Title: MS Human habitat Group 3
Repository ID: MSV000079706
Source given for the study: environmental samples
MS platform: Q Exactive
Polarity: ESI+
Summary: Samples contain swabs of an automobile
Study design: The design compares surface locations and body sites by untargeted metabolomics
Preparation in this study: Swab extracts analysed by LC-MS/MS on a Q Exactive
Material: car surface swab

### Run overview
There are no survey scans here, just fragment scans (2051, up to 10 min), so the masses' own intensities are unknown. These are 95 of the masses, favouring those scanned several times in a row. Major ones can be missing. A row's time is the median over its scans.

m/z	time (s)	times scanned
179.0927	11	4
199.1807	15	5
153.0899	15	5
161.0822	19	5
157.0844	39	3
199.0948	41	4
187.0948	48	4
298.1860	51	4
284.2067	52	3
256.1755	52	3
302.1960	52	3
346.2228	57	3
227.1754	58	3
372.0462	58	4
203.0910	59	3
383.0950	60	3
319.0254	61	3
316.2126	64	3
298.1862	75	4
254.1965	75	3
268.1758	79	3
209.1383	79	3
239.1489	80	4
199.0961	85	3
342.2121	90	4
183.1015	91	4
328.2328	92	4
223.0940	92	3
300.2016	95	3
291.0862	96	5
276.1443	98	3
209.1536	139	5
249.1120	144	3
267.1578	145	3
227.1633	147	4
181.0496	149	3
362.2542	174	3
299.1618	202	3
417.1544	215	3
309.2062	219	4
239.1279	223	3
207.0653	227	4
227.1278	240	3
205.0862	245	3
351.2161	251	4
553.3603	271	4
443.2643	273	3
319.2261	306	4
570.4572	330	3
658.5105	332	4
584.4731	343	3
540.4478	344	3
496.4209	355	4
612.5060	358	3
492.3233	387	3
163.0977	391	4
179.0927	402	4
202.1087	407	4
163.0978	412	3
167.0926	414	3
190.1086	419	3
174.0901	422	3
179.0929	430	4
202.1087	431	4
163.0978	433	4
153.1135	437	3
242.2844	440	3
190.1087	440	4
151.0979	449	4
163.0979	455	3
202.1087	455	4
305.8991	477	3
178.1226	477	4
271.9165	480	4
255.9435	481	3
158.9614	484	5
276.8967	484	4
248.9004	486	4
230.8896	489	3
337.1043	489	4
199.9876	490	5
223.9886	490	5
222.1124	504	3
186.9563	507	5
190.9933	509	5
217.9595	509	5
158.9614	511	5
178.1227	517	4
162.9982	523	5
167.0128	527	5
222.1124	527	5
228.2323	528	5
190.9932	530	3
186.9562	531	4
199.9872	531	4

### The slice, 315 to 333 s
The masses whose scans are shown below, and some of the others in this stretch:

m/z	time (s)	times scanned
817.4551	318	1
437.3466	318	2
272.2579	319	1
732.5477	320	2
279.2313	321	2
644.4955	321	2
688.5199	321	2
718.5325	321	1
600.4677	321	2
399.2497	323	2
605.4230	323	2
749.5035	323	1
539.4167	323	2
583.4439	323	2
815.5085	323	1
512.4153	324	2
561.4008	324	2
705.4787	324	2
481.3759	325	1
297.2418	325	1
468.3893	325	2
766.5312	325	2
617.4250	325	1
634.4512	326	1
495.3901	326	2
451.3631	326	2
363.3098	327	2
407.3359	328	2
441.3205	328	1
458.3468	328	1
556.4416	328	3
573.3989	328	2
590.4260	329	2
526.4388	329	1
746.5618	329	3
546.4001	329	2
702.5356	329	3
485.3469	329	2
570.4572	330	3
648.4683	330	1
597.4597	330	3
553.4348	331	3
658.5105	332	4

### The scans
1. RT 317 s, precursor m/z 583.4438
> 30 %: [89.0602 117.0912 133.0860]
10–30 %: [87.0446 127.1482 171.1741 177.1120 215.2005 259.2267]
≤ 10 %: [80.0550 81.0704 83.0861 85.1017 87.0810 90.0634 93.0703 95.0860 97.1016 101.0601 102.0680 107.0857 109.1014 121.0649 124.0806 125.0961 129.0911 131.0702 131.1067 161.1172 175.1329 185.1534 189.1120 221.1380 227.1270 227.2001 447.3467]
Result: Low-mass fragments fit 127.1482 C9H19+, 109.1014 C8H13+, 97.1016 C7H13+, 95.0860 C7H11+, 89.0602 C4H9O2+, 87.0810 C5H11O+, 87.0446 C4H7O2+, 85.1017 C6H13+, 83.0861 C6H11+, 81.0704 C6H9+. Tentative formulas, best first: C30H63O10+, score 0.13.

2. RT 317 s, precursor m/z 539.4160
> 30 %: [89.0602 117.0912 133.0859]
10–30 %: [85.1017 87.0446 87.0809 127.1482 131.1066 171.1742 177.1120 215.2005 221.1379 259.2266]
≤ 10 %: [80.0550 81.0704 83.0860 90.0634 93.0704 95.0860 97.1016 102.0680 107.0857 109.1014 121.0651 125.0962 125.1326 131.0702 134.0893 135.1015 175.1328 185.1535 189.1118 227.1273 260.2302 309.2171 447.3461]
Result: [M+H]+ of C28H58O9; probably Octaethylene glycol monododecyl ether, CCCCCCCCCCCCOCCOCCOCCOCCOCCOCCOCCOCCO or a near isomer. Class: Organooxygen compounds. A better scan would help confirm this.
Peak assignments:
- 81.0704 = C6H9+
- 83.0860 = C6H11+
- 85.1017 = C6H13+
- 87.0446 = C4H7O2+
- 87.0809 = C5H11O+
- 89.0602 = C4H9O2+
- 95.0860 = C7H11+
- 97.1016 = C7H13+
- 107.0857 = C8H11+
- 109.1014 = C8H13+
- 117.0912 = C6H13O2+
- 121.0651 = C8H9O+
- 125.0962 = C8H13O+
- 125.1326 = C9H17+
- 127.1482 = C9H19+
- 131.0702 = C6H11O3+
- 131.1066 = C7H15O2+
- 135.1015 = C6H15O3+
- 171.1742 = C11H23O+
- 175.1328 = C9H19O3+
- 185.1535 = C11H21O2+
- 189.1118 = C9H17O4+
- 215.2005 = C13H27O2+
- 221.1379 = C10H21O5+
- 227.1273 = C12H19O4+
- 259.2266 = C15H31O3+

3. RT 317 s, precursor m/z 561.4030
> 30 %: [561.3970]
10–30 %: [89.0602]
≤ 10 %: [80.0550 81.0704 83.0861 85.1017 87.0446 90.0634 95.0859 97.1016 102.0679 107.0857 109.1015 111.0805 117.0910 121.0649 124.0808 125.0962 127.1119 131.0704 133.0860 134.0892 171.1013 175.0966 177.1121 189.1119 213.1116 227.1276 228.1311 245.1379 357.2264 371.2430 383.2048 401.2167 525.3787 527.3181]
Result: Elutes with scan 2, and together they fit one molecule, C28H58O9, as [M+H]+ there and [M+Na]+ here. From this scan alone: Low-mass fragments fit 109.1015 C8H13+, 107.0857 C8H11+, 97.1016 C7H13+, 95.0859 C7H11+, 89.0602 C4H9O2+, 87.0446 C4H7O2+, 85.1017 C6H13+, 83.0861 C6H11+, 81.0704 C6H9+.

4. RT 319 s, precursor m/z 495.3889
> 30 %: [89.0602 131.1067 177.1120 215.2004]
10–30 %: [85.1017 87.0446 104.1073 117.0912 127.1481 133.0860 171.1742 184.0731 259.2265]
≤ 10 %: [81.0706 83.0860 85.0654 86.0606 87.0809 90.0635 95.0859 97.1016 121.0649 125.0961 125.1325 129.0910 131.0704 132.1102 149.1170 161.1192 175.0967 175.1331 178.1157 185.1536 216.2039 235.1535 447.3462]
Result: Ion C26H55O8+, likely [M+H]+ of C26H54O8; structure open. Class: Organooxygen compounds.
Peak assignments:
- 83.0860 = C6H11+
- 85.1017 = C6H13+
- 87.0446 = C4H7O2+
- 87.0809 = C5H11O+
- 89.0602 = C4H9O2+
- 117.0912 = C6H13O2+
- 121.0649 = C8H9O+
- 125.1325 = C9H17+
- 127.1481 = C9H19+
- 129.0910 = C7H13O2+
- 131.1067 = C7H15O2+
- 149.1170 = C7H17O3+
- 171.1742 = C11H23O+
- 175.0967 = C8H15O4+
- 175.1331 = C9H19O3+
- 215.2004 = C13H27O2+
- 235.1535 = C11H23O5+
- 259.2265 = C15H31O3+

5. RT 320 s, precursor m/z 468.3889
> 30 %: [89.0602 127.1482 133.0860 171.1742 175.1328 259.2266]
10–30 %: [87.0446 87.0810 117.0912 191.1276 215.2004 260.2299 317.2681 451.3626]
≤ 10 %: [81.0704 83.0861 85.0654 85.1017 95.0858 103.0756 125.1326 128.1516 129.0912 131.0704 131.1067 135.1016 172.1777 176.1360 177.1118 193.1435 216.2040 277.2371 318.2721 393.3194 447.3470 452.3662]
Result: Ion C24H54NO7+, likely [M+NH4]+ of C24H50O7; structure open. Class: Organooxygen compounds.
Peak assignments:
- 83.0861 = C6H11+
- 85.1017 = C6H13+
- 87.0446 = C4H7O2+
- 87.0810 = C5H11O+
- 117.0912 = C6H13O2+
- 125.1326 = C9H17+
- 127.1482 = C9H19+
- 131.0704 = C6H11O3+
- 131.1067 = C7H15O2+
- 135.1016 = C6H15O3+
- 171.1742 = C11H23O+
- 175.1328 = C9H19O3+
- 191.1276 = C9H19O4+
- 193.1435 = C9H21O4+
- 215.2004 = C13H27O2+
- 277.2371 = C15H33O4+
- 451.3626 = C24H51O7+ (loss of NH3)

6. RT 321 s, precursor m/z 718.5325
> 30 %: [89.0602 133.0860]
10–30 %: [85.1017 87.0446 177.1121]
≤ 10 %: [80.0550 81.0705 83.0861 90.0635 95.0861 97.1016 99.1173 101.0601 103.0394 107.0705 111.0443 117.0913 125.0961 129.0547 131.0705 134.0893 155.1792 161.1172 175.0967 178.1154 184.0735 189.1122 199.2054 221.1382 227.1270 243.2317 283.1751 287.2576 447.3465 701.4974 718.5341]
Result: Ion C35H76NO13+, likely [M+NH4]+ of C35H72O13; structure open. Class: Organooxygen compounds.
Chance of each structure for C35H72O13 [M+NH4]+:
- CCCCCCCCCCCOCCOCCOCCOCCOCCOCCOCCOCCOCCOCCOCCOCCO 0.48
- other 0.52
Peak assignments:
- 83.0861 = C6H11+
- 85.1017 = C6H13+
- 87.0446 = C4H7O2+
- 89.0602 = C4H9O2+
- 97.1016 = C7H13+
- 117.0913 = C6H13O2+
- 131.0705 = C6H11O3+
- 243.2317 = C15H31O2+
- 718.5341 = precursor

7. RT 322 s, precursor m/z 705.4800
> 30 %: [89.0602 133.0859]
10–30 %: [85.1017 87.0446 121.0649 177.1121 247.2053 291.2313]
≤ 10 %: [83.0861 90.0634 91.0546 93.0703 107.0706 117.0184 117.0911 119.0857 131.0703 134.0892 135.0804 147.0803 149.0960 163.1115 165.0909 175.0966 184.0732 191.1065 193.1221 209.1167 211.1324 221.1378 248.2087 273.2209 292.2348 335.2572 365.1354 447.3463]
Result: [M+H]+ of C37H68O12; a weak lead is CCCCCCCCCc1ccc(OCCOCCOCCOCCOCCOCCOCCOCCOCCOCCOCCO)cc1 or something close to it.
Chance of each structure for C37H68O12 [M+H]+:
- CCCCCCCCCc1ccc(OCCOCCOCCOCCOCCOCCOCCOCCOCCOCCOCCO)cc1 0.38
- CCCCCCC(C)(C)c1ccc(OCCOCCOCCOCCOCCOCCOCCOCCOCCOCCOCCO)cc1 0.04
- CCC(C)CCC(CC)c1ccc(OCCOCCOCCOCCOCCOCCOCCOCCOCCOCCOCCO)cc1 0.03
- other 0.55
Peak assignments:
- 85.1017 = C6H13+
- 87.0446 = C4H7O2+
- 89.0602 = C4H9O2+
- 117.0184 = C4H5O4+
- 121.0649 = C8H9O+
- 131.0703 = C6H11O3+
- 147.0803 = C10H11O+
- 149.0960 = C10H13O+
- 163.1115 = C11H15O+
- 165.0909 = C10H13O2+
- 175.0966 = C8H15O4+
- 247.2053 = C17H27O+
- 291.2313 = C19H31O2+

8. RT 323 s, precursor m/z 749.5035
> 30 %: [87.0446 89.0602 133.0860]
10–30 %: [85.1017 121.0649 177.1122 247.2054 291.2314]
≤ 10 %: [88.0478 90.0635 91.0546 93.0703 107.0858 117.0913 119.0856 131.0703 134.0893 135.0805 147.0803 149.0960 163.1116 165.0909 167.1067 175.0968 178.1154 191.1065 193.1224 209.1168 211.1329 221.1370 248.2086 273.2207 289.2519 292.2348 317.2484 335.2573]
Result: [M+H]+ of C39H72O13; a weak lead is CCCCCCCCCc1ccc(OCCOCCOCCOCCOCCOCCOCCOCCOCCOCCOCCOCCO)cc1 or something close to it. Class: Phenol ethers.
Chance of each structure for C39H72O13 [M+H]+:
- CCCCCCCCCc1ccc(OCCOCCOCCOCCOCCOCCOCCOCCOCCOCCOCCOCCO)cc1 0.38
- other 0.62
Peak assignments:
- 85.1017 = C6H13+
- 87.0446 = C4H7O2+
- 89.0602 = C4H9O2+
- 121.0649 = C8H9O+
- 131.0703 = C6H11O3+
- 147.0803 = C10H11O+
- 149.0960 = C10H13O+
- 165.0909 = C10H13O2+
- 175.0968 = C8H15O4+
- 247.2054 = C17H27O+
- 291.2314 = C19H31O2+

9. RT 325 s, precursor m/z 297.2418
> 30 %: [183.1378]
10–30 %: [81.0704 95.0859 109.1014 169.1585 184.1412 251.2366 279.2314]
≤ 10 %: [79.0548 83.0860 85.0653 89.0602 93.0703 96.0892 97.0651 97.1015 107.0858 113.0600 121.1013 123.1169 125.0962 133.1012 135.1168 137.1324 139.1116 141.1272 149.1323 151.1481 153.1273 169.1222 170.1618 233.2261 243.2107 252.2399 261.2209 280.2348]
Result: The ion is C18H33O3+.
Peak assignments:
- 81.0704 = C6H9+
- 83.0860 = C6H11+
- 93.0703 = C7H9+
- 95.0859 = C7H11+
- 97.1015 = C7H13+
- 107.0858 = C8H11+
- 109.1014 = C8H13+
- 121.1013 = C9H13+
- 123.1169 = C9H15+
- 135.1168 = C10H15+
- 141.1272 = C9H17O+
- 153.1273 = C10H17O+
- 169.1222 = C10H17O2+
- 169.1585 = C11H21O+
- 183.1378 = C11H19O2+
- 251.2366 = C17H31O+ (loss of CH2O2)
- 279.2314 = C18H31O2+ (loss of H2O)

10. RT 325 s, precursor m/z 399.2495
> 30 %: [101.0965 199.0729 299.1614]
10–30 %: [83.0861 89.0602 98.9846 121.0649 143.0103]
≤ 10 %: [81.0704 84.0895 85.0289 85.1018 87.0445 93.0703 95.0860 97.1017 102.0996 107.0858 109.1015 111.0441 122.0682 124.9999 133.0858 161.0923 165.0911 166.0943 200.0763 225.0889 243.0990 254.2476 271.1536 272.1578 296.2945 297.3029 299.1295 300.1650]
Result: C18H39O7P, [M+H]+: Tri(butoxyethyl)phosphate or an isomer (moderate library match). CCCCOCCOP(=O)(OCCOCCCC)OCCOCCCC.
Peak assignments:
- 83.0861 = C6H11+
- 98.9846 = H4O4P+
- 101.0965 = C6H13O+
- 124.9999 = C2H6O4P+
- 143.0103 = C2H8O5P+
- 199.0729 = C6H16O5P+
- 225.0889 = C8H18O5P+
- 243.0990 = C8H20O6P+
- 299.1614 = C12H28O6P+

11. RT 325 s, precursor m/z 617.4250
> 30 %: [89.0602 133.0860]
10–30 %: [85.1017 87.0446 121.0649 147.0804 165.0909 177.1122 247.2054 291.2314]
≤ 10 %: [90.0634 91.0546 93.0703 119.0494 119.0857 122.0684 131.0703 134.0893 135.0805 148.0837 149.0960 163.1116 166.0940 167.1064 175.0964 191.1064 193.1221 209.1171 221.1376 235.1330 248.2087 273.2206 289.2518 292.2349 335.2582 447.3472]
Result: Nonoxynol-9, CCCCCCCCCc1ccc(OCCOCCOCCOCCOCCOCCOCCOCCOCCO)cc1 or a close isomer (C33H60O10, [M+H]+). Class: Phenol ethers.
Chance of each structure for C33H60O10 [M+H]+:
- Nonoxynol-9, CCCCCCCCCc1ccc(OCCOCCOCCOCCOCCOCCOCCOCCOCCO)cc1 0.38
- CCC(C)CC(C)(CC)c1ccc(OCCOCCOCCOCCOCCOCCOCCOCCOCCO)cc1 0.13
- CCC(C)CCC(CC)c1ccc(OCCOCCOCCOCCOCCOCCOCCOCCOCCO)cc1 0.09
- CCCCCCC(C)(C)c1ccc(OCCOCCOCCOCCOCCOCCOCCOCCOCCO)cc1 0.06
- other 0.34
Peak assignments:
- 85.1017 = C6H13+
- 87.0446 = C4H7O2+
- 89.0602 = C4H9O2+
- 121.0649 = C8H9O+
- 131.0703 = C6H11O3+
- 147.0804 = C10H11O+
- 149.0960 = C10H13O+
- 165.0909 = C10H13O2+
- 209.1171 = C12H17O3+
- 247.2054 = C17H27O+
- 291.2314 = C19H31O2+

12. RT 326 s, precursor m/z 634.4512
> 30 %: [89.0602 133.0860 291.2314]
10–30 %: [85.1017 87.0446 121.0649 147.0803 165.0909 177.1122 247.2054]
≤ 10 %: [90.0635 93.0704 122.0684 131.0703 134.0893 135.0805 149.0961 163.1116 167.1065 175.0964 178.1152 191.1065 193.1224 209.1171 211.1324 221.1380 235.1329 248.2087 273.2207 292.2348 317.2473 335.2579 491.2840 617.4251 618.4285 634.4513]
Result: Comes out with scan 11, and the two masses fit one molecule, C33H60O10, as [M+H]+ there and [M+NH4]+ here. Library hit: Nonoxynol-9; C33H60O10; [M+NH4]+; CCCCCCCCCc1ccc(OCCOCCOCCOCCOCCOCCOCCOCCOCCO)cc1.
Peak assignments:
- 85.1017 = C6H13+ (*CCCCCC)
- 87.0446 = C4H7O2+
- 89.0602 = C4H9O2+ (*CCOCCO)
- 93.0704 = C7H9+
- 121.0649 = C8H9O+
- 131.0703 = C6H11O3+
- 135.0805 = C9H11O+
- 147.0803 = C10H11O+
- 149.0961 = C10H13O+
- 163.1116 = C11H15O+
- 165.0909 = C10H13O2+
- 175.0964 = C8H15O4+
- 191.1065 = C12H15O2+
- 193.1224 = C12H17O2+
- 209.1171 = C12H17O3+
- 211.1324 = C12H19O3+
- 221.1380 = C10H21O5+ (*CCOCCOCCOCCOCCO)
- 247.2054 = C17H27O+ (*CCOc1ccc(CCCCCCCCC)cc1)
- 273.2207 = C19H29O+
- 291.2314 = C19H31O2+ (*CCOCCOc1ccc(CCCCCCCCC)cc1)
- 335.2579 = C21H35O3+ (*CCOCCOCCOc1ccc(CCCCCCCCC)cc1)
- 491.2840 = C24H43O10+ (*c1ccc(OCCOCCOCCOCCOCCOCCOCCOCCOCCO)cc1)
- 617.4251 = C33H61O10+ (loss of NH3)
- 634.4513 = precursor

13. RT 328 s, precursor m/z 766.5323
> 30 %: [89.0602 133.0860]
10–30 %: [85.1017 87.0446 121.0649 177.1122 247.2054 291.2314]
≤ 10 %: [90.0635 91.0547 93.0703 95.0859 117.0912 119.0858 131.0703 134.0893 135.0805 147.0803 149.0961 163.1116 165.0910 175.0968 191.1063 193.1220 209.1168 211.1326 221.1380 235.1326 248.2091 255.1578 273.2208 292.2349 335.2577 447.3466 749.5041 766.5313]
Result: Appears at about the same time as scan 8, and together they fit one molecule, C39H72O13, as [M+H]+ there and [M+NH4]+ here. [M+NH4]+ of C39H72O13; a weak lead is CCCCCCCCCc1ccc(OCCOCCOCCOCCOCCOCCOCCOCCOCCOCCOCCOCCO)cc1 or something close to it.
Chance of each structure for C39H72O13 [M+NH4]+:
- CCCCCCCCCc1ccc(OCCOCCOCCOCCOCCOCCOCCOCCOCCOCCOCCOCCO)cc1 0.33
- CCCCCCC(C)(C)c1ccc(OCCOCCOCCOCCOCCOCCOCCOCCOCCOCCOCCOCCO)cc1 0.04
- other 0.63
Peak assignments:
- 85.1017 = C6H13+
- 87.0446 = C4H7O2+
- 89.0602 = C4H9O2+
- 121.0649 = C8H9O+
- 131.0703 = C6H11O3+
- 135.0805 = C9H11O+
- 147.0803 = C10H11O+
- 149.0961 = C10H13O+
- 163.1116 = C11H15O+
- 165.0910 = C10H13O2+
- 175.0968 = C8H15O4+
- 247.2054 = C17H27O+
- 291.2314 = C19H31O2+
- 766.5313 = precursor

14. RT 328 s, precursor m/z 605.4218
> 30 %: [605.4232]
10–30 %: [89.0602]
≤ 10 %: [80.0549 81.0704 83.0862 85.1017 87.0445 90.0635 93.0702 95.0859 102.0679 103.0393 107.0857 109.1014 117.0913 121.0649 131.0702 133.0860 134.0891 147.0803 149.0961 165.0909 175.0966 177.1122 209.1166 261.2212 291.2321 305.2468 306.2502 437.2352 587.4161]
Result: Ion C30H62NaO10+, likely [M+Na]+ of C30H62O10; structure open. Another ion of the same compound would help confirm this.
Peak assignments:
- 81.0704 = C6H9+
- 83.0862 = C6H11+
- 85.1017 = C6H13+
- 87.0445 = C4H7O2+
- 89.0602 = C4H9O2+
- 93.0702 = C7H9+
- 95.0859 = C7H11+
- 103.0393 = C4H7O3+
- 107.0857 = C8H11+
- 109.1014 = C8H13+
- 117.0913 = C6H13O2+
- 121.0649 = C8H9O+
- 131.0702 = C6H11O3+
- 147.0803 = C10H11O+
- 149.0961 = C10H13O+
- 165.0909 = C10H13O2+
- 175.0966 = C8H15O4+
- 209.1166 = C12H17O3+
- 261.2212 = C18H29O+
- 291.2321 = C19H31O2+
- 437.2352 = C18H38NaO10+
- 587.4161 = C30H60NaO9+ (loss of H2O)
- 605.4232 = precursor

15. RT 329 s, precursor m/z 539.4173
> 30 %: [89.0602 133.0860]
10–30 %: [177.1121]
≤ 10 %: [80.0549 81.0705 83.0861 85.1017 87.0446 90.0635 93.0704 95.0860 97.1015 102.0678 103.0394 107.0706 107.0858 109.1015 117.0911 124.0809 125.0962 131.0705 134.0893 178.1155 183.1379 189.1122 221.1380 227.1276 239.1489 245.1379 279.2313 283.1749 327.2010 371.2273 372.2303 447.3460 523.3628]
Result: [M+H]+ of C28H58O9; probably Octaethylene glycol monododecyl ether, CCCCCCCCCCCCOCCOCCOCCOCCOCCOCCOCCOCCO or a near isomer.
Peak assignments:
- 87.0446 = C4H7O2+
- 89.0602 = C4H9O2+
- 227.1276 = C12H19O4+
- 327.2010 = C14H31O8+
- 371.2273 = C16H35O9+

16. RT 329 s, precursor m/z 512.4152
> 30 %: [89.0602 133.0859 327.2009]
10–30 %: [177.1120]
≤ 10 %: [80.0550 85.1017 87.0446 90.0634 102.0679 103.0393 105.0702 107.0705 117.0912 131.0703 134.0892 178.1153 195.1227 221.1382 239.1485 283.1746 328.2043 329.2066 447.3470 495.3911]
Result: Elutes with scan 4, and the two masses fit one molecule, C26H54O8, as [M+H]+ there and [M+NH4]+ here. That would make the ion C26H58NO8+.
Peak assignments:
- 87.0446 = C4H7O2+
- 89.0602 = C4H9O2+
- 327.2009 = C14H31O8+

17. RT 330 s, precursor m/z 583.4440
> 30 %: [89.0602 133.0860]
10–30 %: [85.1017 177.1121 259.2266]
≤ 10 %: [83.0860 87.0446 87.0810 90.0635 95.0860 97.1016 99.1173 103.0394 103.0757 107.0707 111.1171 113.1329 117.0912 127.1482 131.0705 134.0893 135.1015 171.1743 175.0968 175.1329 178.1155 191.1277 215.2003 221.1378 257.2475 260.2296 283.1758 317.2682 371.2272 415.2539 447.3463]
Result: [M+H]+ of C30H62O10; probably Polidocanol, CCCCCCCCCCCCOCCOCCOCCOCCOCCOCCOCCOCCOCCO or a near isomer. Class: Organooxygen compounds.
Peak assignments:
- 85.1017 = C6H13+
- 87.0446 = C4H7O2+
- 89.0602 = C4H9O2+
- 103.0394 = C4H7O3+
- 117.0912 = C6H13O2+
- 171.1743 = C11H23O+
- 175.1329 = C9H19O3+
- 259.2266 = C15H31O3+

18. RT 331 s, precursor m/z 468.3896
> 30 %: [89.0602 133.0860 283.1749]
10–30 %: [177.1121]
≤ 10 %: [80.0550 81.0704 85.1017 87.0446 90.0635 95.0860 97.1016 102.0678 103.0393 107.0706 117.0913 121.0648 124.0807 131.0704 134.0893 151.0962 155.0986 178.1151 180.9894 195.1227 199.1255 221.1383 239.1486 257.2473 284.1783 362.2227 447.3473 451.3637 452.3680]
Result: Ion C24H54NO7+, likely [M+NH4]+ of C24H50O7; structure open. Class: Organooxygen compounds.
Chance of each structure for C24H50O7 [M+NH4]+:
- Hexaethylene glycol monododecyl ether, CCCCCCCCCCCCOCCOCCOCCOCCOCCOCCO 0.38
- CCCCCCCCCCC(C)OCCOCCOCCOCCOCCOCCO (in silico) 0.05
- other 0.57
Peak assignments:
- 85.1017 = C6H13+
- 87.0446 = C4H7O2+
- 283.1749 = C12H27O7+

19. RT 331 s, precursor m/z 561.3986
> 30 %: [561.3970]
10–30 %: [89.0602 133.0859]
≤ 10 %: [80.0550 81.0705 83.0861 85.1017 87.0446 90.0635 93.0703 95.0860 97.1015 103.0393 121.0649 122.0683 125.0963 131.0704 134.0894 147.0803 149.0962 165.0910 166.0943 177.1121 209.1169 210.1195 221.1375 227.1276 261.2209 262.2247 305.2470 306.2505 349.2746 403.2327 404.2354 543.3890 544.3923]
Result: This mass peaks at the same time as that of scan 2, and together they fit one molecule, C28H58O9, as [M+H]+ there and [M+Na]+ here. [M+Na]+ of C28H58O9; probably Octaethylene glycol monododecyl ether, CCCCCCCCCCCCOCCOCCOCCOCCOCCOCCOCCOCCO or a near isomer. Class: Organooxygen compounds. Another ion of the same compound would help confirm this.
Peak assignments:
- 85.1017 = C6H13+
- 87.0446 = C4H7O2+
- 89.0602 = C4H9O2+
- 95.0860 = C7H11+
- 103.0393 = C4H7O3+
- 121.0649 = C8H9O+
- 131.0704 = C6H11O3+
- 147.0803 = C10H11O+
- 165.0910 = C10H13O2+
- 209.1169 = C12H17O3+
- 227.1276 = C12H19O4+
- 261.2209 = C18H29O+
- 403.2327 = C18H36NaO8+
- 543.3890 = C28H56NaO8+ (loss of H2O)
- 561.3970 = precursor

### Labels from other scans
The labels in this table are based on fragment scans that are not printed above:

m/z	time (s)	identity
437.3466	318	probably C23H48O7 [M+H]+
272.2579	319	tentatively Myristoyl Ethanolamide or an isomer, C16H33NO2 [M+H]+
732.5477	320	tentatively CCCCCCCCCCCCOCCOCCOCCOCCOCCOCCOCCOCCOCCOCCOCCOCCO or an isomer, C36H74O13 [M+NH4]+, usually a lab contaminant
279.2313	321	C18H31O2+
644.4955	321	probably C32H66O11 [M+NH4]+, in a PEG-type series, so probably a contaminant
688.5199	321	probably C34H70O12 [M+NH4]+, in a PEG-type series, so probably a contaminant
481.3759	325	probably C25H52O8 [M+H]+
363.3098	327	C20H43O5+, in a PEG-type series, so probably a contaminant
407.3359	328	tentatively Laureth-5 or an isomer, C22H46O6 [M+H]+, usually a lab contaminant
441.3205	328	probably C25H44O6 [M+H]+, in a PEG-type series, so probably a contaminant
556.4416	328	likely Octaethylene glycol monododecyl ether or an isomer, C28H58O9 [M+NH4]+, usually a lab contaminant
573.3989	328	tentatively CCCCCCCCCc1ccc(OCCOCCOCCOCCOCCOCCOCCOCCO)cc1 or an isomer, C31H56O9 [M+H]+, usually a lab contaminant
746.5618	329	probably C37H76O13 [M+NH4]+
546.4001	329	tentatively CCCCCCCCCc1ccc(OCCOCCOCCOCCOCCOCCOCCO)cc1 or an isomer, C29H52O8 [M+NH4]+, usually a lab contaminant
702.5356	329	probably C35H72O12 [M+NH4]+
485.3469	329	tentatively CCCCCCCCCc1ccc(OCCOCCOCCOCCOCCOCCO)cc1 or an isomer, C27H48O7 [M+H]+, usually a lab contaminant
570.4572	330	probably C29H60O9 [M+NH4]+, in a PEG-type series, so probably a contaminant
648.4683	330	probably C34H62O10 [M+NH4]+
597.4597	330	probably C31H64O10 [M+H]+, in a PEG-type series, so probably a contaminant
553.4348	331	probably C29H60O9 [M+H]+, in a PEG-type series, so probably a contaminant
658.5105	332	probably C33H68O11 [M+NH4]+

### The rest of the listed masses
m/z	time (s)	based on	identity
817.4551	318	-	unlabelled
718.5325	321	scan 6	probably C35H72O13 [M+NH4]+
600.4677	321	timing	probably [M+NH4]+ of the molecule that gives 605.4230 (C30H62O10)
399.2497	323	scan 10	tentatively Tri(butoxyethyl)phosphate or an isomer, C18H39O7P [M+H]+, usually a lab contaminant
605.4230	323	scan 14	probably C30H62O10 [M+Na]+
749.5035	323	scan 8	tentatively CCCCCCCCCc1ccc(OCCOCCOCCOCCOCCOCCOCCOCCOCCOCCOCCOCCO)cc1 or an isomer, C39H72O13 [M+H]+, usually a lab contaminant
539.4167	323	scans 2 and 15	likely Octaethylene glycol monododecyl ether or an isomer, C28H58O9 [M+H]+, usually a lab contaminant
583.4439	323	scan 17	likely Polidocanol or an isomer, C30H62O10 [M+H]+, usually a lab contaminant
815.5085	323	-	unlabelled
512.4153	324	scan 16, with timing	probably [M+NH4]+ of the molecule that gives 495.3901 (C26H54O8), in a PEG-type series, so probably a contaminant
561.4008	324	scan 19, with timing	probably [M+Na]+ of the molecule that gives 539.4167 (likely Octaethylene glycol monododecyl ether or an isomer), usually a lab contaminant
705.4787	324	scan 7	tentatively CCCCCCCCCc1ccc(OCCOCCOCCOCCOCCOCCOCCOCCOCCOCCOCCO)cc1 or an isomer, C37H68O12 [M+H]+, usually a lab contaminant
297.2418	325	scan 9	C18H33O3+
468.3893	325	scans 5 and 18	probably C24H50O7 [M+NH4]+, in a PEG-type series, so probably a contaminant
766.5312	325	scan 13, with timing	probably [M+NH4]+ of the molecule that gives 749.5035 (C39H72O13), usually a lab contaminant
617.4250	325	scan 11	Nonoxynol-9 or an isomer, C33H60O10 [M+H]+, usually a lab contaminant
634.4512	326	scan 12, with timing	probably [M+NH4]+ of the molecule that gives 617.4250 (Nonoxynol-9 or an isomer), usually a lab contaminant
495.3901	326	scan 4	probably C26H54O8 [M+H]+, in a PEG-type series, so probably a contaminant
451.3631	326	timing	probably [M+H]+ of the molecule that gives 468.3893 (C24H50O7), in a PEG-type series, so probably a contaminant
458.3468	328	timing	probably [M+NH4]+ of the molecule that gives 441.3205 (C25H44O6), in a PEG-type series, so probably a contaminant
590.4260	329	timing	probably [M+NH4]+ of the molecule that gives 573.3989 (tentatively CCCCCCCCCc1ccc(OCCOCCOCCOCCOCCOCCOCCOCCO)cc1 or an isomer), usually a lab contaminant
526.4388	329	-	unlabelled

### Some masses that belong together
- At 323 s, 2 masses probably come from one molecule, C30H62O10: 605.4230 [M+Na]+ and 600.4677 [M+NH4]+.
- At 323 s, 2 masses probably come from one molecule, tentatively CCCCCCCCCc1ccc(OCCOCCOCCOCCOCCOCCOCCOCCOCCOCCOCCOCCO)cc1 or an isomer (C39H72O13), usually a lab contaminant: 749.5035 [M+H]+ and 766.5312 [M+NH4]+.
- At 323 s, 2 masses probably come from one molecule, likely Octaethylene glycol monododecyl ether or an isomer (C28H58O9), usually a lab contaminant: 539.4167 [M+H]+ and 561.4008 [M+Na]+.
- At 325 s, 2 masses probably come from one molecule, C24H50O7, in a PEG-type series, so probably a contaminant: 468.3893 [M+NH4]+ and 451.3631 [M+H]+.
- At 325 s, 2 masses probably come from one molecule, Nonoxynol-9 or an isomer (C33H60O10), usually a lab contaminant: 617.4250 [M+H]+ and 634.4512 [M+NH4]+.
- At 326 s, 2 masses probably come from one molecule, C26H54O8, in a PEG-type series, so probably a contaminant: 495.3901 [M+H]+ and 512.4153 [M+NH4]+.
- At 328 s, 2 masses probably come from one molecule, C25H44O6, in a PEG-type series, so probably a contaminant: 441.3205 [M+H]+ and 458.3468 [M+NH4]+.
- At 328 s, 2 masses probably come from one molecule, tentatively CCCCCCCCCc1ccc(OCCOCCOCCOCCOCCOCCOCCOCCO)cc1 or an isomer (C31H56O9), usually a lab contaminant: 573.3989 [M+H]+ and 590.4260 [M+NH4]+.